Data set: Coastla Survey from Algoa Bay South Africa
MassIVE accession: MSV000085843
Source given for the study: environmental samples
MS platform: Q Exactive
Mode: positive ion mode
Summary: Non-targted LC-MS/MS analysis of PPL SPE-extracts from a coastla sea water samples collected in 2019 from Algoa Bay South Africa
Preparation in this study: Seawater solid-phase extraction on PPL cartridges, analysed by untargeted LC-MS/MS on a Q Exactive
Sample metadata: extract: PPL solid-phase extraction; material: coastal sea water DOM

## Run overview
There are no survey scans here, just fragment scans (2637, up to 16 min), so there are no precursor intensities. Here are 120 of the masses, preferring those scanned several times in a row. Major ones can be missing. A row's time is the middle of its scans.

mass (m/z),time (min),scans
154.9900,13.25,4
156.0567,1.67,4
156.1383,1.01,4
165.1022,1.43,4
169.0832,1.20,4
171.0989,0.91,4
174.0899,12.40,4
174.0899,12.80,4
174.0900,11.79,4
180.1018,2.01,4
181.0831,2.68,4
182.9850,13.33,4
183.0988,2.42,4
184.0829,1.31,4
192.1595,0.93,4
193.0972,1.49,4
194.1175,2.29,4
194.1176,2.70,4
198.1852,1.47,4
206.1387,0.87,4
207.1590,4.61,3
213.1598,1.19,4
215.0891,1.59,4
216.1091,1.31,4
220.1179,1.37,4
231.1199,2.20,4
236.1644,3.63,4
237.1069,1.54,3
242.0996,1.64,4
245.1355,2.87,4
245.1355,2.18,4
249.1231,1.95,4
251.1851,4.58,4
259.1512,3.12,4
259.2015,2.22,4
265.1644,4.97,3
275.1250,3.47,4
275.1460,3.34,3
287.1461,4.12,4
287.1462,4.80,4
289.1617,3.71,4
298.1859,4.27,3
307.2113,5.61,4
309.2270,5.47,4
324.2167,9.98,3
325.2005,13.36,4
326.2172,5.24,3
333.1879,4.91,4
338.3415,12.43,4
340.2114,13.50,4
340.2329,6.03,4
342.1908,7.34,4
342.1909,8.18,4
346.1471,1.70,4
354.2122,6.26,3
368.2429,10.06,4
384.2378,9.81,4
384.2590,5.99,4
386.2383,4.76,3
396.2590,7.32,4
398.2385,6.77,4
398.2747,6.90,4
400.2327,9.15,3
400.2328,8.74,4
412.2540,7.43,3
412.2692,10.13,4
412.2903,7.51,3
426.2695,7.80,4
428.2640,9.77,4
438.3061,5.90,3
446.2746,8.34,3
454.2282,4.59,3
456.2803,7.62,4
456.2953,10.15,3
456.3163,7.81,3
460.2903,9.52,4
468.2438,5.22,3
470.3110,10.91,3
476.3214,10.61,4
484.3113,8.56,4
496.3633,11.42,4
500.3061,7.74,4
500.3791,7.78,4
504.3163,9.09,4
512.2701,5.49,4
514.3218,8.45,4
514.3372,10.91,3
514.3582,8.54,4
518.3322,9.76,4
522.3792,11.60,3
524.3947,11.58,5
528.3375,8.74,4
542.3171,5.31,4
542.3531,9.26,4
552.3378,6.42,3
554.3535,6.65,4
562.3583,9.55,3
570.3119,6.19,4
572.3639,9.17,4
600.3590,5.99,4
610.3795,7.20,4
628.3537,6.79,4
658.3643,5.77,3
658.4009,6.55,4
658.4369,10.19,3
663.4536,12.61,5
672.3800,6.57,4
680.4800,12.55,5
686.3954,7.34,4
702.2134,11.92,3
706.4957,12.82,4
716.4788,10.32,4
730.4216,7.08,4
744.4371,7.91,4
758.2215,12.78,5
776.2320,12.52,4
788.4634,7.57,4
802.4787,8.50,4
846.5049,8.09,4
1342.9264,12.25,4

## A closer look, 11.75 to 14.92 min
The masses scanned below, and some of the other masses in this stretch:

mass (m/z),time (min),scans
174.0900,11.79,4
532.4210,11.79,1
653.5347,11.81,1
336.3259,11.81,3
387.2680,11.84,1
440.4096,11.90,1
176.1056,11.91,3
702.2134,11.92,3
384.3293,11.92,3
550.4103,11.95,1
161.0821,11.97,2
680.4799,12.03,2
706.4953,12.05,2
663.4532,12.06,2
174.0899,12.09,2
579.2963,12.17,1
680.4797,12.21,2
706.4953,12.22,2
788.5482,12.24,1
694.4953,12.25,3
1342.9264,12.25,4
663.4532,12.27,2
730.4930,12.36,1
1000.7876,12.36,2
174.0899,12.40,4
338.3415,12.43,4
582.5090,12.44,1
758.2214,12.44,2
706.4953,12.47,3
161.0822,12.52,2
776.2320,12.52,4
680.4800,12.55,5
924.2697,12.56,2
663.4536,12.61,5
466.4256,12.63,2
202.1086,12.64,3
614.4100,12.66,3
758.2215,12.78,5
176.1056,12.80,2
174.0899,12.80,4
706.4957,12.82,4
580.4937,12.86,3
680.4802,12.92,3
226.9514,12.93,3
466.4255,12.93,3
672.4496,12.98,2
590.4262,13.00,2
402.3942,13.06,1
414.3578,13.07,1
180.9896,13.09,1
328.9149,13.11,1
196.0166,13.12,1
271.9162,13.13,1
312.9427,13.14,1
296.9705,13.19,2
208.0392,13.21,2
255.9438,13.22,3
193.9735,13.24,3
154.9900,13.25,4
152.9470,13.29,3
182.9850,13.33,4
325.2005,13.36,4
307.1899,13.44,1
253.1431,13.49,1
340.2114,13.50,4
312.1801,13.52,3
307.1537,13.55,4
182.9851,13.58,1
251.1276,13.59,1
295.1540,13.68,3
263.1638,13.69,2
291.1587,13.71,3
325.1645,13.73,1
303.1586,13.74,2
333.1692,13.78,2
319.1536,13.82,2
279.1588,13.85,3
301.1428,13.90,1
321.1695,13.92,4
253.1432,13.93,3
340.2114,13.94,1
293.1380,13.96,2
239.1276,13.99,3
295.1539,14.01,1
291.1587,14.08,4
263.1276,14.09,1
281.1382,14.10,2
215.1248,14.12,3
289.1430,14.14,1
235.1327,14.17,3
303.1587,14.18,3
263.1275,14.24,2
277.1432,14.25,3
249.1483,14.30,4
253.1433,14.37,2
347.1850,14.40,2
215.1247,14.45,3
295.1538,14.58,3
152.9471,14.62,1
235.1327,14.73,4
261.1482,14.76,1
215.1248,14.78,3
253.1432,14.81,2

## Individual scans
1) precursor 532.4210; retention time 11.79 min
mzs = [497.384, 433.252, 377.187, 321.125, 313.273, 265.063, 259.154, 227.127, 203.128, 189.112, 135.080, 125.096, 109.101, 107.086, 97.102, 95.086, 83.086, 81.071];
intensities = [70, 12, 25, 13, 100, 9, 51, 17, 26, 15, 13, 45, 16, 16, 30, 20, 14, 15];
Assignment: Tentative composition C29H58NO7+.
Assigned peaks: m/z 81.071 C6H9+ | m/z 83.086 C6H11+ | m/z 95.086 C7H11+ | m/z 97.102 C7H13+ | m/z 107.086 C8H11+ | m/z 109.101 C8H13+ | m/z 125.096 C8H13O+ | m/z 135.080 C9H11O+ | m/z 189.112 C9H17O4+ | m/z 203.128 C10H19O4+ | m/z 227.127 C12H19O4+ | m/z 259.154 C13H23O5+ | m/z 313.273 C19H37O3+ | m/z 497.384 C29H53O6+ (loss of H2O + NH3)

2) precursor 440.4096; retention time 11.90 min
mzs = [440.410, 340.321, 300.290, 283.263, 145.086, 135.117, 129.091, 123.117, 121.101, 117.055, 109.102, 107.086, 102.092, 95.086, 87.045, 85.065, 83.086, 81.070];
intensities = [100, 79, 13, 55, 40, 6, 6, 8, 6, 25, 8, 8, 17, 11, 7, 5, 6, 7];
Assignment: Tentative composition C27H54NO3+.
Assigned peaks: m/z 81.070 C6H9+ | m/z 83.086 C6H11+ | m/z 85.065 C5H9O+ | m/z 87.045 C4H7O2+ | m/z 95.086 C7H11+ | m/z 102.092 C5H12NO+ | m/z 107.086 C8H11+ | m/z 109.102 C8H13+ | m/z 117.055 C5H9O3+ | m/z 121.101 C9H13+ | m/z 123.117 C9H15+ | m/z 129.091 C7H13O2+ | m/z 135.117 C10H15+ | m/z 145.086 C7H13O3+ | m/z 283.263 C18H35O2+ | m/z 300.290 C18H38NO2+ | m/z 340.321 C21H42NO2+ | m/z 440.410 C27H54NO3+ (precursor)

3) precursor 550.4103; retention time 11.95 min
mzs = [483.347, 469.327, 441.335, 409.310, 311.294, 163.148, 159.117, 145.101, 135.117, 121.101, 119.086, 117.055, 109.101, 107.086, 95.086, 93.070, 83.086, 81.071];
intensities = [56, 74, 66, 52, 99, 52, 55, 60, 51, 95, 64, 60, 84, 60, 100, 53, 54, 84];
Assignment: Composition C32H56NO6+; not identified further.
Assigned peaks: m/z 81.071 C6H9+ | m/z 83.086 C6H11+ | m/z 93.070 C7H9+ | m/z 95.086 C7H11+ | m/z 107.086 C8H11+ | m/z 109.101 C8H13+ | m/z 117.055 C5H9O3+ | m/z 119.086 C9H11+ | m/z 121.101 C9H13+ | m/z 135.117 C10H15+ | m/z 145.101 C11H13+ | m/z 159.117 C12H15+ | m/z 163.148 C12H19+ | m/z 311.294 C20H39O2+ | m/z 441.335 C29H45O3+ | m/z 483.347 C31H47O4+

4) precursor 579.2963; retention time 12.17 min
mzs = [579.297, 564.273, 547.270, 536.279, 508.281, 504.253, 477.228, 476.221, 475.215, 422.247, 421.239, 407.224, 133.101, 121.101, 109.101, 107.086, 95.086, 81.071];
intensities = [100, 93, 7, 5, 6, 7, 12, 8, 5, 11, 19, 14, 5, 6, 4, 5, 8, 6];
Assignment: C35H39N4O4+; most likely C35H38N4O4 as [M+H]+. No structure assigned. Class: Tetrapyrroles and derivatives.
Chance of each structure for C35H38N4O4 [M+H]+: CCC1=C(C)C2=NC1=CC1=C(C)C3=C(O)CC(=C4NC(=C(C)C5=NC(=C2)C(C(C)=O)=C5C)C(C)C4CCC(=O)OC)C3=N1: 12% | CCC(O)=C1C2=NC(=C1C)C=C1NC(=C3CC(=O)C4=C(C)C(=CC5=NC(=C2)C(C)=C5CC)N=C34)C(CCC(=O)OC)C1C: 6% | none of these: 82%
Assigned peaks: m/z 81.071 C6H9+ | m/z 95.086 C7H11+ | m/z 107.086 C8H11+ | m/z 109.101 C8H13+ | m/z 121.101 C9H13+ | m/z 133.101 C10H13+ | m/z 421.239 C28H29N4+ | m/z 422.247 C30H32NO+ | m/z 477.228 C30H29N4O2+ | m/z 504.253 C34H34NO3+ (loss of CH5N3O) | m/z 547.270 C34H35N4O3+ (loss of CH4O) | m/z 564.273 C34H36N4O4+• | m/z 579.297 C35H39N4O4+ (precursor)

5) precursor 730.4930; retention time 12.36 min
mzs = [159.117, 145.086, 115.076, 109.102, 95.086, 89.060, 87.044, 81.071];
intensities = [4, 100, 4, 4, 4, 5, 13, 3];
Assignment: Small ions: 145.086 C7H13O3+, 87.044 C4H7O2+. Candidate ion formulas, none certain: C39H72NO9S+ 0.22.

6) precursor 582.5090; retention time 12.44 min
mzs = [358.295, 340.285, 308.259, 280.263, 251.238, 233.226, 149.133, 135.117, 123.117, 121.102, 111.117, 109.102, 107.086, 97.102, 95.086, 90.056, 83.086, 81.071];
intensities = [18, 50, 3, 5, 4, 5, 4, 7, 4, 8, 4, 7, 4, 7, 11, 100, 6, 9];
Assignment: C35H68NO5+; most likely C35H67NO5 as [M+H]+. No structure assigned. Class: Carboxylic acids and derivatives.
Chance of each structure for C35H67NO5 [M+H]+: COC(=O)CNC(=O)CC(CCCCCCCCCCCC(C)C)OC(=O)CCCCCCCCCCCC(C)C (in silico): 20% | none of these: 80%
Assigned peaks: m/z 81.071 C6H9+ | m/z 83.086 C6H11+ | m/z 90.056 C3H8NO2+ | m/z 95.086 C7H11+ | m/z 97.102 C7H13+ | m/z 109.102 C8H13+ | m/z 121.102 C9H13+ | m/z 135.117 C10H15+ | m/z 149.133 C11H17+ | m/z 233.226 C17H29+ | m/z 280.263 C18H34NO+ | m/z 340.285 C20H38NO3+ | m/z 358.295 C20H40NO4+

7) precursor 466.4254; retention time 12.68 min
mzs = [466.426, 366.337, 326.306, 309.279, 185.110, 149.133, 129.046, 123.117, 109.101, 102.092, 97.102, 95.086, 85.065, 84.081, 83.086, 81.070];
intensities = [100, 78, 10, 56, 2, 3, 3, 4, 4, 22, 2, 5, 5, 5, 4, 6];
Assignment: C29H56NO3+; most likely C29H55NO3 as [M+H]+. No structure assigned. Class: Fatty Acyls.
Chance of each structure for C29H55NO3 [M+H]+: CCCCCCCCC=CCCCCCCCC(=O)OCCN1C(C)(C)CC(O)CC1(C)C (in silico): 17% | none of these: 83%
Assigned peaks: m/z 81.070 C6H9+ | m/z 83.086 C6H11+ | m/z 84.081 C5H10N+ | m/z 85.065 C5H9O+ | m/z 95.086 C7H11+ | m/z 102.092 C5H12NO+ | m/z 109.101 C8H13+ | m/z 123.117 C9H15+ | m/z 309.279 C20H37O2+ | m/z 326.306 C20H40NO2+ | m/z 366.337 C23H44NO2+ | m/z 466.426 C29H56NO3+ (precursor)

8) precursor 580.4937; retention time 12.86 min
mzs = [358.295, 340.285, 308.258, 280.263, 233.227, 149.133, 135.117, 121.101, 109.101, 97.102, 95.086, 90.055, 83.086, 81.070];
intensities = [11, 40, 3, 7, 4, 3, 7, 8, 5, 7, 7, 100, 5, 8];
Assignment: Composition C35H66NO5+; not identified further. Class: Carboxylic acids and derivatives.
Assigned peaks: m/z 81.070 C6H9+ | m/z 83.086 C6H11+ | m/z 90.055 C3H8NO2+ | m/z 95.086 C7H11+ | m/z 97.102 C7H13+ | m/z 109.101 C8H13+ | m/z 121.101 C9H13+ | m/z 135.117 C10H15+ | m/z 280.263 C18H34NO+ | m/z 340.285 C20H38NO3+ | m/z 358.295 C20H40NO4+

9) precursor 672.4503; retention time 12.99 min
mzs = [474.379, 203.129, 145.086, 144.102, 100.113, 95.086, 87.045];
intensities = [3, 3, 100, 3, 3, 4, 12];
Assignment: Small ions: 145.086 C7H13O3+, 87.045 C4H7O2+.

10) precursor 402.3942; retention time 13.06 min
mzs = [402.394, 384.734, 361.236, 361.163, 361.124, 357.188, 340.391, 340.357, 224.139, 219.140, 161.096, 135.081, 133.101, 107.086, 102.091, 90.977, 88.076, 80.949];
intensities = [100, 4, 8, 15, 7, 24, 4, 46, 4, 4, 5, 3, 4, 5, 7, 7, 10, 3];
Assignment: Small ions: 161.096 C11H13O+, 133.101 C10H13+, 102.091 C5H12NO+, 88.076 C4H10NO+.

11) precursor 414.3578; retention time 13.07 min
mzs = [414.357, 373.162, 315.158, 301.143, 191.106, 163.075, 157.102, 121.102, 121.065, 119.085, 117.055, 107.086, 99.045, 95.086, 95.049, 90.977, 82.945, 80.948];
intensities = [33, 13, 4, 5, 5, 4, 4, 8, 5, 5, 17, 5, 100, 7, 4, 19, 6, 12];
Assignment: Composition C24H48NO4+; not identified further.
Assigned peaks: m/z 95.049 C6H7O+ | m/z 95.086 C7H11+ | m/z 99.045 C5H7O2+ | m/z 107.086 C8H11+ | m/z 117.055 C5H9O3+ | m/z 119.085 C9H11+ | m/z 121.065 C8H9O+ | m/z 121.102 C9H13+ | m/z 157.102 C12H13+ | m/z 163.075 C10H11O2+ | m/z 191.106 C12H15O2+ | m/z 414.357 C24H48NO4+ (precursor)

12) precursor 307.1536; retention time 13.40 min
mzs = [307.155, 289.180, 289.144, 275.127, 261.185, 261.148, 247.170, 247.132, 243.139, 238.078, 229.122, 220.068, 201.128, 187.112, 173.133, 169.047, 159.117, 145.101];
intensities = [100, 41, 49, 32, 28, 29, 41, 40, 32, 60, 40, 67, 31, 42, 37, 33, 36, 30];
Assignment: Composition C17H23O5+; not identified further.
Assigned peaks: m/z 145.101 C11H13+ | m/z 159.117 C12H15+ | m/z 173.133 C13H17+ | m/z 187.112 C13H15O+ | m/z 201.128 C14H17O+ | m/z 229.122 C15H17O2+ (loss of C2H6O3) | m/z 243.139 C16H19O2+ (loss of CH2O2 + H2O) | m/z 261.148 C16H21O3+ (loss of CH2O2) | m/z 275.127 C16H19O4+ (loss of CH4O) | m/z 289.144 C17H21O4+ (loss of H2O) | m/z 307.155 C17H23O5+ (precursor)

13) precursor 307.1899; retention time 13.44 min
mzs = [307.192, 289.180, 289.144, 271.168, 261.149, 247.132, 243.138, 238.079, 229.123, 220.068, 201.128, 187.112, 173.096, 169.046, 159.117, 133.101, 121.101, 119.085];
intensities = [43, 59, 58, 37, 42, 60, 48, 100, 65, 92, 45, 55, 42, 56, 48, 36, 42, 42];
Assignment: Tentative composition C18H27O4+.
Assigned peaks: m/z 119.085 C9H11+ | m/z 121.101 C9H13+ | m/z 133.101 C10H13+ | m/z 159.117 C12H15+ | m/z 173.096 C12H13O+ | m/z 187.112 C13H15O+ | m/z 201.128 C14H17O+ | m/z 229.123 C15H17O2+ | m/z 243.138 C16H19O2+ | m/z 261.149 C16H21O3+ (loss of C2H6O) | m/z 289.180 C18H25O3+ (loss of H2O) | m/z 307.192 C18H27O4+ (precursor)

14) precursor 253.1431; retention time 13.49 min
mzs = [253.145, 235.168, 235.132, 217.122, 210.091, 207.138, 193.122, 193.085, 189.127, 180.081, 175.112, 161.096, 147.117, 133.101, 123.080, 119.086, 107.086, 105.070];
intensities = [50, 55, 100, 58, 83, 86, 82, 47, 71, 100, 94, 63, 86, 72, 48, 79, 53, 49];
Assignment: C14H21O4+; most likely C14H20O4 as [M+H]+. No structure assigned.
Assigned peaks: m/z 105.070 C8H9+ | m/z 107.086 C8H11+ | m/z 119.086 C9H11+ | m/z 123.080 C8H11O+ | m/z 133.101 C10H13+ | m/z 147.117 C11H15+ | m/z 161.096 C11H13O+ (loss of C3H8O3) | m/z 175.112 C12H15O+ (loss of C2H6O3) | m/z 189.127 C13H17O+ (loss of CH2O2 + H2O) | m/z 193.122 C12H17O2+ (loss of C2H4O2) | m/z 207.138 C13H19O2+ (loss of CH2O2) | m/z 217.122 C14H17O2+ (loss of 2 H2O) | m/z 253.145 C14H21O4+ (precursor)

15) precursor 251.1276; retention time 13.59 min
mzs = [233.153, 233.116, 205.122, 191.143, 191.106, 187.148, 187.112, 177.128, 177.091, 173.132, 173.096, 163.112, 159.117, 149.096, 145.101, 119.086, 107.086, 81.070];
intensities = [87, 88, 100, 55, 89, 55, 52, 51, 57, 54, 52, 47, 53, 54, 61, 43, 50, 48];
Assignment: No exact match. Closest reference: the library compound, CC(C(=O)O)=C1CCC2(C)CCC(=O)C(C)C2C1=O ([M+H]+ 265.1434), shifted by -14.0157 (-CH2). That gives C14H18O4 ([M+H]+). The link is tentative.
Assigned peaks: m/z 81.070 C6H9+ | m/z 107.086 C8H11+ | m/z 119.086 C9H11+ | m/z 145.101 C11H13+ | m/z 149.096 C10H13O+ | m/z 159.117 C12H15+ (loss of C2H4O4) | m/z 163.112 C11H15O+ (loss of C3H4O3) | m/z 173.096 C12H13O+ (loss of C2H6O3) | m/z 173.132 C13H17+ (loss of CH2O4) | m/z 177.091 C11H13O2+ (loss of C3H6O2) | m/z 177.128 C12H17O+ (loss of C2H2O3) | m/z 187.112 C13H15O+ (loss of CH2O2 + H2O) | m/z 191.106 C12H15O2+ (loss of C2H4O2) | m/z 205.122 C13H17O2+ (loss of CH2O2) | m/z 233.116 C14H17O3+ (loss of H2O)

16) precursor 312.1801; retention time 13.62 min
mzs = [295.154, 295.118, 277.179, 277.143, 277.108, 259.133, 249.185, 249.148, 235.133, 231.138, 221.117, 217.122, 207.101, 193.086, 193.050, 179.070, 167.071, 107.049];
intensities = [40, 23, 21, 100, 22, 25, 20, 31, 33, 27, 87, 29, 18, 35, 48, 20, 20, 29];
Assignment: C16H26NO5+; most likely C16H22O5 as [M+NH4]+. No structure assigned.
Assigned peaks: m/z 107.049 C7H7O+ | m/z 167.071 C9H11O3+ | m/z 179.070 C10H11O3+ | m/z 193.086 C11H13O3+ | m/z 207.101 C12H15O3+ | m/z 217.122 C14H17O2+ | m/z 221.117 C13H17O3+ (loss of C3H9NO2) | m/z 231.138 C15H19O2+ | m/z 235.133 C14H19O3+ (loss of C2H7NO2) | m/z 249.148 C15H21O3+ (loss of CH5NO2) | m/z 259.133 C16H19O3+ (loss of 2 H2O + NH3) | m/z 277.143 C16H21O4+ (loss of H2O + NH3) | m/z 295.154 C16H23O5+ (loss of NH3)

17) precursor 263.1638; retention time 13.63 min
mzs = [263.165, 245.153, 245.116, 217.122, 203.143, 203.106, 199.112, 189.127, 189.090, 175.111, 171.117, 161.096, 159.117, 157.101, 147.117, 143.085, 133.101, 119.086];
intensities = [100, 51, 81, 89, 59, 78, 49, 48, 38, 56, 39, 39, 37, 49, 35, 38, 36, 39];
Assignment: Composition C16H23O3+; not identified further.
Assigned peaks: m/z 119.086 C9H11+ | m/z 133.101 C10H13+ | m/z 143.085 C11H11+ | m/z 147.117 C11H15+ | m/z 157.101 C12H13+ | m/z 159.117 C12H15+ | m/z 161.096 C11H13O+ | m/z 171.117 C13H15+ (loss of C3H8O3) | m/z 175.111 C12H15O+ (loss of C4H8O2) | m/z 189.090 C12H13O2+ (loss of C4H10O) | m/z 189.127 C13H17O+ (loss of C3H6O2) | m/z 199.112 C14H15O+ | m/z 203.106 C13H15O2+ (loss of C3H8O) | m/z 203.143 C14H19O+ (loss of C2H4O2) | m/z 217.122 C14H17O2+ (loss of C2H6O) | m/z 245.153 C16H21O2+ (loss of H2O) | m/z 263.165 C16H23O3+ (precursor)

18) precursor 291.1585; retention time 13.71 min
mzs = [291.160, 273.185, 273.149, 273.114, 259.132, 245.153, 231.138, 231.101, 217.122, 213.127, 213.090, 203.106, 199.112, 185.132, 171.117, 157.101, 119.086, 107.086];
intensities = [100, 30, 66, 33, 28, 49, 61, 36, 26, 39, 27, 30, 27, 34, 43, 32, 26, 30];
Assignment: Composition C17H23O4+; not identified further.
Assigned peaks: m/z 107.086 C8H11+ | m/z 119.086 C9H11+ | m/z 157.101 C12H13+ | m/z 171.117 C13H15+ | m/z 185.132 C14H17+ | m/z 199.112 C14H15O+ (loss of C3H8O3) | m/z 203.106 C13H15O2+ (loss of C4H8O2) | m/z 213.090 C14H13O2+ | m/z 213.127 C15H17O+ (loss of C2H6O3) | m/z 217.122 C14H17O2+ (loss of C3H6O2) | m/z 231.138 C15H19O2+ (loss of C2H4O2) | m/z 245.153 C16H21O2+ (loss of CH2O2) | m/z 259.132 C16H19O3+ (loss of CH4O) | m/z 273.149 C17H21O3+ (loss of H2O) | m/z 291.160 C17H23O4+ (precursor)

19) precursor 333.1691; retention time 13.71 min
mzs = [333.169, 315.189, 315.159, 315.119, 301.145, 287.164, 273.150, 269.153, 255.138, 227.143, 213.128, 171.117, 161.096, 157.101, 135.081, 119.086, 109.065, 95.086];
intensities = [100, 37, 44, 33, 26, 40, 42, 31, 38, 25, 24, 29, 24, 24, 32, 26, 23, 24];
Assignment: Composition C19H25O5+; not identified further.
Assigned peaks: m/z 95.086 C7H11+ | m/z 109.065 C7H9O+ | m/z 119.086 C9H11+ | m/z 135.081 C9H11O+ | m/z 157.101 C12H13+ | m/z 161.096 C11H13O+ | m/z 171.117 C13H15+ | m/z 213.128 C15H17O+ | m/z 227.143 C16H19O+ | m/z 255.138 C17H19O2+ (loss of C2H6O3) | m/z 269.153 C18H21O2+ (loss of CH2O2 + H2O) | m/z 273.150 C17H21O3+ (loss of C2H4O2) | m/z 287.164 C18H23O3+ (loss of CH2O2) | m/z 315.159 C19H23O4+ (loss of H2O) | m/z 333.169 C19H25O5+ (precursor)

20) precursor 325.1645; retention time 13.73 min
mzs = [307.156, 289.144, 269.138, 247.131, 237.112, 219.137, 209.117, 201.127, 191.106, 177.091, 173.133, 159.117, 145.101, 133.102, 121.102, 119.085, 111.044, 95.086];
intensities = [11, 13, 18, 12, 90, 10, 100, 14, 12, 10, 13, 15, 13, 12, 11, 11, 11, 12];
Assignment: Composition C17H25O6+; not identified further. This ion alone may not settle the call.
Assigned peaks: m/z 95.086 C7H11+ | m/z 111.044 C6H7O2+ | m/z 119.085 C9H11+ | m/z 121.102 C9H13+ | m/z 133.102 C10H13+ | m/z 145.101 C11H13+ | m/z 159.117 C12H15+ | m/z 173.133 C13H17+ | m/z 177.091 C11H13O2+ | m/z 191.106 C12H15O2+ | m/z 201.127 C14H17O+ | m/z 209.117 C12H17O3+ | m/z 219.137 C14H19O2+ | m/z 237.112 C13H17O4+ (loss of C4H8O2) | m/z 269.138 C14H21O5+ (loss of C3H4O) | m/z 289.144 C17H21O4+ (loss of 2 H2O)

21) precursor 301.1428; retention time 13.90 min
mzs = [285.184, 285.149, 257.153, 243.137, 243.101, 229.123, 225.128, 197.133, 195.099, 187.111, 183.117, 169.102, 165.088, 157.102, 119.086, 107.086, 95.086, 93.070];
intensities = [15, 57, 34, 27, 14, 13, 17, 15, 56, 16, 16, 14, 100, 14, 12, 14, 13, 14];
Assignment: Tentative composition C18H21O4+. This ion alone may not settle the call.
Assigned peaks: m/z 93.070 C7H9+ | m/z 95.086 C7H11+ | m/z 107.086 C8H11+ | m/z 119.086 C9H11+ | m/z 157.102 C12H13+ | m/z 169.102 C13H13+ | m/z 183.117 C14H15+ | m/z 187.111 C13H15O+ | m/z 197.133 C15H17+ | m/z 225.128 C16H17O+ (loss of C2H4O3) | m/z 229.123 C15H17O2+ (loss of C3H4O2) | m/z 257.153 C17H21O2+ (loss of CO2)

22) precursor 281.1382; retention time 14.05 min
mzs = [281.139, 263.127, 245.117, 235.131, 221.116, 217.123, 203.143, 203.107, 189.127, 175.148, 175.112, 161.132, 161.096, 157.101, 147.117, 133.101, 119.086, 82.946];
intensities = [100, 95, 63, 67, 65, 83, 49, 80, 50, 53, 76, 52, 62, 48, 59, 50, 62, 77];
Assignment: C15H21O5+; most likely C15H20O5 as [M+H]+. No structure assigned.
Assigned peaks: m/z 119.086 C9H11+ | m/z 133.101 C10H13+ | m/z 147.117 C11H15+ | m/z 157.101 C12H13+ | m/z 161.096 C11H13O+ | m/z 161.132 C12H17+ | m/z 175.112 C12H15O+ | m/z 175.148 C13H19+ | m/z 189.127 C13H17O+ (loss of C2H4O4) | m/z 203.107 C13H15O2+ (loss of C2H6O3) | m/z 203.143 C14H19O+ (loss of CH2O4) | m/z 217.123 C14H17O2+ (loss of CH2O2 + H2O) | m/z 245.117 C15H17O3+ (loss of 2 H2O) | m/z 263.127 C15H19O4+ (loss of H2O) | m/z 281.139 C15H21O5+ (precursor)

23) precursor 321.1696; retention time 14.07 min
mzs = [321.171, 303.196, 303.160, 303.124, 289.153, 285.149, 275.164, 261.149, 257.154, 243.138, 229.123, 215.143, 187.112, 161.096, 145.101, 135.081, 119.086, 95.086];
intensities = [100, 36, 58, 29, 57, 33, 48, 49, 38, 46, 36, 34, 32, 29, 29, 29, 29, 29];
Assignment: Composition C18H25O5+; not identified further.
Assigned peaks: m/z 95.086 C7H11+ | m/z 119.086 C9H11+ | m/z 135.081 C9H11O+ | m/z 145.101 C11H13+ | m/z 161.096 C11H13O+ | m/z 187.112 C13H15O+ | m/z 215.143 C15H19O+ | m/z 229.123 C15H17O2+ (loss of C3H8O3) | m/z 243.138 C16H19O2+ (loss of C2H6O3) | m/z 257.154 C17H21O2+ (loss of CH2O2 + H2O) | m/z 261.149 C16H21O3+ (loss of C2H4O2) | m/z 275.164 C17H23O3+ (loss of CH2O2) | m/z 285.149 C18H21O3+ (loss of 2 H2O) | m/z 303.160 C18H23O4+ (loss of H2O) | m/z 321.171 C18H25O5+ (precursor)

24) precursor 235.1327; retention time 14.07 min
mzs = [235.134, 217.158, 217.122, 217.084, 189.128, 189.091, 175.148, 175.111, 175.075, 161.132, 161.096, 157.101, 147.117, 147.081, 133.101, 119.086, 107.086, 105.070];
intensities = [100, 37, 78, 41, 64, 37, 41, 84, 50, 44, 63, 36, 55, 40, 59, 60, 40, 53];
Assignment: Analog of parthenolide (C=C1C(=O)OC2C1CCC(C)=CCCC1(C)OC21); mass difference -14.0157, -CH2. That gives C14H18O3 ([M+H]+). The link is tentative.
Assigned peaks: m/z 105.070 C8H9+ | m/z 107.086 C8H11+ | m/z 119.086 C9H11+ | m/z 133.101 C10H13+ | m/z 147.081 C10H11O+ (loss of C4H8O2) | m/z 147.117 C11H15+ (loss of C3H4O3) | m/z 157.101 C12H13+ (loss of C2H6O3) | m/z 161.096 C11H13O+ (loss of C3H6O2) | m/z 161.132 C12H17+ (loss of C2H2O3) | m/z 175.075 C11H11O2+ (loss of C3H8O) | m/z 175.111 C12H15O+ (loss of C2H4O2) | m/z 189.091 C12H13O2+ (loss of C2H6O) | m/z 189.128 C13H17O+ (loss of CH2O2) | m/z 217.122 C14H17O2+ (loss of H2O) | m/z 235.134 C14H19O3+ (precursor)

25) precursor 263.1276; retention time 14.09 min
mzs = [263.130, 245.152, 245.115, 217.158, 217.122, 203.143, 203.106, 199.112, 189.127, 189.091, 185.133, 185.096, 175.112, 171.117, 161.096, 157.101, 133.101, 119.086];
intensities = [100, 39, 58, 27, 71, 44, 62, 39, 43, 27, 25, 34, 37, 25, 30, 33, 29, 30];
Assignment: Composition C15H19O4+; not identified further.
Assigned peaks: m/z 119.086 C9H11+ | m/z 133.101 C10H13+ | m/z 157.101 C12H13+ | m/z 161.096 C11H13O+ | m/z 171.117 C13H15+ (loss of C2H4O4) | m/z 175.112 C12H15O+ (loss of C3H4O3) | m/z 185.096 C13H13O+ (loss of C2H6O3) | m/z 185.133 C14H17+ (loss of CH2O4) | m/z 189.091 C12H13O2+ (loss of C3H6O2) | m/z 189.127 C13H17O+ (loss of C2H2O3) | m/z 199.112 C14H15O+ (loss of CH2O2 + H2O) | m/z 203.106 C13H15O2+ (loss of C2H4O2) | m/z 217.122 C14H17O2+ (loss of CH2O2) | m/z 263.130 C15H19O4+ (precursor)

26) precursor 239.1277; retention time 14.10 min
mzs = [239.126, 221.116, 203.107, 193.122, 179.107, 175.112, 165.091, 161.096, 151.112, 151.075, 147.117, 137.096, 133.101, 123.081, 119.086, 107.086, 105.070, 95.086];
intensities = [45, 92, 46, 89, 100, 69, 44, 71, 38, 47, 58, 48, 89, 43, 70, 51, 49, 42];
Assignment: C13H19O4+; most likely C13H18O4 as [M+H]+. No structure assigned.
Assigned peaks: m/z 95.086 C7H11+ | m/z 105.070 C8H9+ | m/z 107.086 C8H11+ | m/z 119.086 C9H11+ | m/z 123.081 C8H11O+ | m/z 133.101 C10H13+ | m/z 137.096 C9H13O+ | m/z 147.117 C11H15+ (loss of C2H4O4) | m/z 151.075 C9H11O2+ (loss of C4H8O2) | m/z 151.112 C10H15O+ (loss of C3H4O3) | m/z 161.096 C11H13O+ (loss of C2H6O3) | m/z 165.091 C10H13O2+ (loss of C3H6O2) | m/z 175.112 C12H15O+ (loss of CH2O2 + H2O) | m/z 179.107 C11H15O2+ (loss of C2H4O2) | m/z 193.122 C12H17O2+ (loss of CH2O2) | m/z 203.107 C13H15O2+ (loss of 2 H2O) | m/z 239.126 C13H19O4+ (precursor)

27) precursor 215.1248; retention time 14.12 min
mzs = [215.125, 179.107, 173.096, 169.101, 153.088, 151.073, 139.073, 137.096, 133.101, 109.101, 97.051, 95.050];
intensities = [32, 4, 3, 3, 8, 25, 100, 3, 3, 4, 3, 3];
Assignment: C7H15N6O2+; most likely C7H14N6O2 as [M+H]+. No structure assigned.

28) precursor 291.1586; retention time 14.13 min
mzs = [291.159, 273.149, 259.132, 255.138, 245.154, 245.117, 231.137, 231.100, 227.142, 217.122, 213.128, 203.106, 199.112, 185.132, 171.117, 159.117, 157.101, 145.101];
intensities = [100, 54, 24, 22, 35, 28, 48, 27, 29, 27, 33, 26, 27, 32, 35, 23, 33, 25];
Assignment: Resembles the [M+H-H2O]+ spectrum of artemisinin (CC1CCC2C(C)C(=O)OC3OC4(C)CCC1C32OO4, m/z 265.1434); the precursor differs by +C2H2. That gives C17H23O4+. The formula is firmer than the structure.
Assigned peaks: m/z 145.101 C11H13+ | m/z 157.101 C12H13+ | m/z 159.117 C12H15+ | m/z 171.117 C13H15+ | m/z 185.132 C14H17+ | m/z 199.112 C14H15O+ (loss of C3H8O3) | m/z 213.128 C15H17O+ (loss of C2H6O3) | m/z 217.122 C14H17O2+ (loss of C3H6O2) | m/z 227.142 C16H19O+ (loss of CH2O2 + H2O) | m/z 231.137 C15H19O2+ (loss of C2H4O2) | m/z 245.154 C16H21O2+ (loss of CH2O2) | m/z 255.138 C17H19O2+ (loss of 2 H2O) | m/z 273.149 C17H21O3+ (loss of H2O) | m/z 291.159 C17H23O4+ (precursor)

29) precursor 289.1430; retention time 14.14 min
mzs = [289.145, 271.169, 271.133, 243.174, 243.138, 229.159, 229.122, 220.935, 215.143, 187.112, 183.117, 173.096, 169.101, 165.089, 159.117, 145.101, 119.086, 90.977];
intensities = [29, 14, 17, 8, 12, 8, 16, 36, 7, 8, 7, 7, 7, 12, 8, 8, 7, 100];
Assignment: Composition C17H21O4+; not identified further. Some main peaks are unassigned, so the spectrum may be mixed.

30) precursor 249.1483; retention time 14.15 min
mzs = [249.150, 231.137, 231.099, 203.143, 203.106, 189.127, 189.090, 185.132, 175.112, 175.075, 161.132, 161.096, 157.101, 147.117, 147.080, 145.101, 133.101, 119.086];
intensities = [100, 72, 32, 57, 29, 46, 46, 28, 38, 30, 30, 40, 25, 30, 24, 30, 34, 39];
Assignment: Composition C15H21O3+; not identified further. Class: Prenol lipids.
Assigned peaks: m/z 119.086 C9H11+ | m/z 133.101 C10H13+ | m/z 145.101 C11H13+ | m/z 147.080 C10H11O+ | m/z 147.117 C11H15+ | m/z 157.101 C12H13+ (loss of C3H8O3) | m/z 161.096 C11H13O+ (loss of C4H8O2) | m/z 161.132 C12H17+ (loss of C3H4O3) | m/z 175.075 C11H11O2+ (loss of C4H10O) | m/z 175.112 C12H15O+ (loss of C3H6O2) | m/z 185.132 C14H17+ (loss of CH2O2 + H2O) | m/z 189.090 C12H13O2+ (loss of C3H8O) | m/z 189.127 C13H17O+ (loss of C2H4O2) | m/z 203.106 C13H15O2+ (loss of C2H6O) | m/z 203.143 C14H19O+ (loss of CH2O2) | m/z 231.137 C15H19O2+ (loss of H2O) | m/z 249.150 C15H21O3+ (precursor)

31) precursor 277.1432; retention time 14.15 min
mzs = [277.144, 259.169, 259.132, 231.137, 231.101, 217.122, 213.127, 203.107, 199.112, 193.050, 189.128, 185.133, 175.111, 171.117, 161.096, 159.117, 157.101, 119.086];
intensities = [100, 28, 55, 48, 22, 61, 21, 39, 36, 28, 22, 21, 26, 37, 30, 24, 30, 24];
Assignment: Composition C16H21O4+; not identified further.
Assigned peaks: m/z 119.086 C9H11+ | m/z 157.101 C12H13+ | m/z 159.117 C12H15+ | m/z 161.096 C11H13O+ | m/z 171.117 C13H15+ | m/z 175.111 C12H15O+ | m/z 185.133 C14H17+ (loss of C2H4O4) | m/z 189.128 C13H17O+ (loss of C3H4O3) | m/z 193.050 C10H9O4+ (loss of C6H12) | m/z 199.112 C14H15O+ (loss of C2H6O3) | m/z 203.107 C13H15O2+ (loss of C3H6O2) | m/z 213.127 C15H17O+ (loss of CH2O2 + H2O) | m/z 217.122 C14H17O2+ (loss of C2H4O2) | m/z 231.137 C15H19O2+ (loss of CH2O2) | m/z 277.144 C16H21O4+ (precursor)

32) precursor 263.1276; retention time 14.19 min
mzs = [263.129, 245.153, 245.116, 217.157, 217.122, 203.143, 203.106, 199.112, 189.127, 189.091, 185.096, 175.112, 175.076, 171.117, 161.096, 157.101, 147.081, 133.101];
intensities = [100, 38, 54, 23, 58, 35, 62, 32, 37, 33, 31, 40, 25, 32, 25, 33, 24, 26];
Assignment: Composition C15H19O4+; not identified further.
Assigned peaks: m/z 133.101 C10H13+ | m/z 147.081 C10H11O+ | m/z 157.101 C12H13+ | m/z 161.096 C11H13O+ | m/z 171.117 C13H15+ (loss of C2H4O4) | m/z 175.076 C11H11O2+ (loss of C4H8O2) | m/z 175.112 C12H15O+ (loss of C3H4O3) | m/z 185.096 C13H13O+ (loss of C2H6O3) | m/z 189.091 C12H13O2+ (loss of C3H6O2) | m/z 189.127 C13H17O+ (loss of C2H2O3) | m/z 199.112 C14H15O+ (loss of CH2O2 + H2O) | m/z 203.106 C13H15O2+ (loss of C2H4O2) | m/z 217.122 C14H17O2+ (loss of CH2O2) | m/z 263.129 C15H19O4+ (precursor)

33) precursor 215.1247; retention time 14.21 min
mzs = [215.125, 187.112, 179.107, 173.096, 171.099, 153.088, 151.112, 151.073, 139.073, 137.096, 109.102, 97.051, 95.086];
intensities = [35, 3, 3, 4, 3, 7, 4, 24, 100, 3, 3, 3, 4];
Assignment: C7H15N6O2+; most likely C7H14N6O2 as [M+H]+. No structure assigned.

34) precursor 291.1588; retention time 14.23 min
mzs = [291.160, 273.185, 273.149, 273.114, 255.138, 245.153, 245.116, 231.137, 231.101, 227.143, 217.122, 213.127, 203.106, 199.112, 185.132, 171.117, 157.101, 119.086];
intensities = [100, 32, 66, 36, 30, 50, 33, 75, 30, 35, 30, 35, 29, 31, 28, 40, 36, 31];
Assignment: Composition C17H23O4+; not identified further.
Assigned peaks: m/z 119.086 C9H11+ | m/z 157.101 C12H13+ | m/z 171.117 C13H15+ | m/z 185.132 C14H17+ | m/z 199.112 C14H15O+ (loss of C3H8O3) | m/z 203.106 C13H15O2+ (loss of C4H8O2) | m/z 213.127 C15H17O+ (loss of C2H6O3) | m/z 217.122 C14H17O2+ (loss of C3H6O2) | m/z 227.143 C16H19O+ (loss of CH2O2 + H2O) | m/z 231.137 C15H19O2+ (loss of C2H4O2) | m/z 245.153 C16H21O2+ (loss of CH2O2) | m/z 255.138 C17H19O2+ (loss of 2 H2O) | m/z 273.149 C17H21O3+ (loss of H2O) | m/z 291.160 C17H23O4+ (precursor)

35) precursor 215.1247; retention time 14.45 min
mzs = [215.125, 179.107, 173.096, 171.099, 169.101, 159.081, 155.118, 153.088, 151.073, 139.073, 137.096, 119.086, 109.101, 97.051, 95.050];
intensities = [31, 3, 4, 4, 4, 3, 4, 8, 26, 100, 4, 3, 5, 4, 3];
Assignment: C7H15N6O2+; most likely C7H14N6O2 as [M+H]+. No structure assigned.

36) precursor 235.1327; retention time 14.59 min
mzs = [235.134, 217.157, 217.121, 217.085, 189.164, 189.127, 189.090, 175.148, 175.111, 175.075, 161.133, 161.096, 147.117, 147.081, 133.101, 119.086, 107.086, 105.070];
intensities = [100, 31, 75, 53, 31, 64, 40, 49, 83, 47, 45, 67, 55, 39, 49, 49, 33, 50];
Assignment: Precursor loses CH2O2 to 189.127, C2H6O to 189.090, C2H4O2 to 175.111, C2H2O3 to 161.133. Small ions: 161.133 C12H17+, 147.117 C11H15+, 133.101 C10H13+, 119.086 C9H11+, 107.086 C8H11+, 105.070 C8H9+.

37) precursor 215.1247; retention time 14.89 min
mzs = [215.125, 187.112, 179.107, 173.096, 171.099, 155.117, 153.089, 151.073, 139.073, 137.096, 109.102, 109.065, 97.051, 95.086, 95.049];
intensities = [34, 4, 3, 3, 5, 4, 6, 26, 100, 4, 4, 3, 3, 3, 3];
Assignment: C7H15N6O2+; most likely C7H14N6O2 as [M+H]+. No structure assigned.

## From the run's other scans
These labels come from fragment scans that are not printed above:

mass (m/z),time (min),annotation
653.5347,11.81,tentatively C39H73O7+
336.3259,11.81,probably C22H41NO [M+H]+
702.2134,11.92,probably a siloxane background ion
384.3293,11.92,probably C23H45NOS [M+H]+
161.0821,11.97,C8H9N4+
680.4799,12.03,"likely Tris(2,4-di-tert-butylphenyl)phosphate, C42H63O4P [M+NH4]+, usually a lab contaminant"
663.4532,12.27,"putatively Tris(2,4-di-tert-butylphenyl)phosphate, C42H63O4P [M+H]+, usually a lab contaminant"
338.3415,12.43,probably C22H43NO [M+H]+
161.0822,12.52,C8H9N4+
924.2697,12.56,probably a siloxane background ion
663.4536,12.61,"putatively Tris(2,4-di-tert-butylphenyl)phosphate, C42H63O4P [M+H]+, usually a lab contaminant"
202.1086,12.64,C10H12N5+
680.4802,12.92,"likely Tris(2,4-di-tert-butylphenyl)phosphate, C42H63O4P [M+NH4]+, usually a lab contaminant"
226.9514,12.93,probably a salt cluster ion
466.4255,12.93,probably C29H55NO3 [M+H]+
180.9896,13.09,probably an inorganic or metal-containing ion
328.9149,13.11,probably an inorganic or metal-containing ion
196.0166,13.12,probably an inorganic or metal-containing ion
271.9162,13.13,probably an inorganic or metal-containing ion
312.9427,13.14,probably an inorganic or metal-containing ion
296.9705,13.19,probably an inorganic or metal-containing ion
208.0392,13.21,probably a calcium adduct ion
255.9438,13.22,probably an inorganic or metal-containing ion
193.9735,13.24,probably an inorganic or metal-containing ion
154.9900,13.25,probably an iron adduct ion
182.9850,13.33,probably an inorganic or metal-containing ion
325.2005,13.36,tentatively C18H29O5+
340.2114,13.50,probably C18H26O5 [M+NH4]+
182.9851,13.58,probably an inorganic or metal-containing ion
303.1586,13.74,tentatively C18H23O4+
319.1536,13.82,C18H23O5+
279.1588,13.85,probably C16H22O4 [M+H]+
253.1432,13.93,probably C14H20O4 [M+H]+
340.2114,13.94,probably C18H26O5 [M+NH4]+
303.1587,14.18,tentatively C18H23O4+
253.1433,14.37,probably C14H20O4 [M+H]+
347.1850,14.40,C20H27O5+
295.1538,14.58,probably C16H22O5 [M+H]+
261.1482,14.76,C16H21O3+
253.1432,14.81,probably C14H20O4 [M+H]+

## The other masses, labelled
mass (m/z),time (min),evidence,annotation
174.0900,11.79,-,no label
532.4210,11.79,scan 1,tentatively C29H58NO7+
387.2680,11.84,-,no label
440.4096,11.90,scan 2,tentatively C27H54NO3+
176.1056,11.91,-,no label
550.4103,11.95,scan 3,C32H56NO6+
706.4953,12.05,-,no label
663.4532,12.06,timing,"probably [M+H]+ of the molecule that gives 680.4799 (likely Tris(2,4-di-tert-butylphenyl)phosphate), usually a lab contaminant"
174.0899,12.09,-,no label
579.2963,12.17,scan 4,probably C35H38N4O4 [M+H]+
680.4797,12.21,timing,"probably [M+NH4]+ of the molecule that gives 663.4532 (putatively Tris(2,4-di-tert-butylphenyl)phosphate), usually a lab contaminant"
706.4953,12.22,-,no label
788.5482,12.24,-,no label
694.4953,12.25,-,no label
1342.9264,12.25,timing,"probably [2M+NH4]+ of the molecule that gives 663.4532 (putatively Tris(2,4-di-tert-butylphenyl)phosphate), usually a lab contaminant"
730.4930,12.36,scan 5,no label
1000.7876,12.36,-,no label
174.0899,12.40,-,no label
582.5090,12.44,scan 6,probably C35H67NO5 [M+H]+
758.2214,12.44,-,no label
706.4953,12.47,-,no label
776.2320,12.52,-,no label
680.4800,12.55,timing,"probably [M+NH4]+ of the molecule that gives 663.4536 (putatively Tris(2,4-di-tert-butylphenyl)phosphate), usually a lab contaminant"
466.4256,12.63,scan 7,probably C29H55NO3 [M+H]+
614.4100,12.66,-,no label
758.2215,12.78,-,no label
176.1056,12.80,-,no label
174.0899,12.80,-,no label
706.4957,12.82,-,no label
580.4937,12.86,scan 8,C35H66NO5+
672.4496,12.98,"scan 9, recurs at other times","no label (perhaps background, or a peak's tail)"
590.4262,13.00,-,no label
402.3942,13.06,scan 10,no label
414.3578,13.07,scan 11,C24H48NO4+
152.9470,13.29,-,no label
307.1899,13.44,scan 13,tentatively C18H27O4+
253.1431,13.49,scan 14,probably C14H20O4 [M+H]+
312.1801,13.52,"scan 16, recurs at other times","probably C16H22O5 [M+NH4]+ (perhaps background, or a peak's tail)"
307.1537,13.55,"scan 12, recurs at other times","C17H23O5+ (perhaps background, or a peak's tail)"
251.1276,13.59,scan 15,probably C14H18O4 [M+H]+
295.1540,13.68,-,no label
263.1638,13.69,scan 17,C16H23O3+
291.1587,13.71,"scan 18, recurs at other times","C17H23O4+ (perhaps background, or a peak's tail)"
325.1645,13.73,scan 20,probably C17H25O6+
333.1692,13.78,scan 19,C19H25O5+
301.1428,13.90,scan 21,tentatively C18H21O4+
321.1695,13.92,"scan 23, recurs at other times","C18H25O5+ (perhaps background, or a peak's tail)"
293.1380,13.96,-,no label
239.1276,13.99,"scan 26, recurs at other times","probably C13H18O4 [M+H]+ (perhaps background, or a peak's tail)"
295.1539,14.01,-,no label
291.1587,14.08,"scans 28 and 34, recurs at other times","C17H23O4+ (perhaps background, or a peak's tail)"
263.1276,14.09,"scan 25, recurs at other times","C15H19O4+ (perhaps background, or a peak's tail)"
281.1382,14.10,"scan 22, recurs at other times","probably C15H20O5 [M+H]+ (perhaps background, or a peak's tail)"
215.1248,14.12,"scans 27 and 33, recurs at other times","probably C7H14N6O2 [M+H]+ (perhaps background, or a peak's tail)"
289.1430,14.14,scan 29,probably C17H21O4+ (the spectrum may be mixed)
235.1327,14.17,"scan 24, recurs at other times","probably C14H18O3 [M+H]+ (perhaps background, or a peak's tail)"
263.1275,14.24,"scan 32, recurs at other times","C15H19O4+ (perhaps background, or a peak's tail)"
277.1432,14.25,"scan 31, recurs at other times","C16H21O4+ (perhaps background, or a peak's tail)"
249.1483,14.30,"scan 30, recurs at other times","C15H21O3+ (perhaps background, or a peak's tail)"
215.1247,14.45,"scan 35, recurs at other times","probably C7H14N6O2 [M+H]+ (perhaps background, or a peak's tail)"
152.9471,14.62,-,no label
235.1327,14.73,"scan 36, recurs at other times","no label (perhaps background, or a peak's tail)"
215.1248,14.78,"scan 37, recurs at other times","probably C7H14N6O2 [M+H]+ (perhaps background, or a peak's tail)"

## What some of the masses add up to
- At 12.03 min, 2 masses probably come from one molecule, likely Tris(2,4-di-tert-butylphenyl)phosphate (C42H63O4P), usually a lab contaminant: 680.4799 [M+NH4]+ and 663.4532 [M+H]+.
- At 12.27 min, 3 masses probably come from one molecule, putatively Tris(2,4-di-tert-butylphenyl)phosphate (C42H63O4P), usually a lab contaminant: 663.4532 [M+H]+, 680.4797 [M+NH4]+ and 1342.9264 [2M+NH4]+.
- At 12.61 min, 2 masses probably come from one molecule, putatively Tris(2,4-di-tert-butylphenyl)phosphate (C42H63O4P), usually a lab contaminant: 663.4536 [M+H]+ and 680.4800 [M+NH4]+.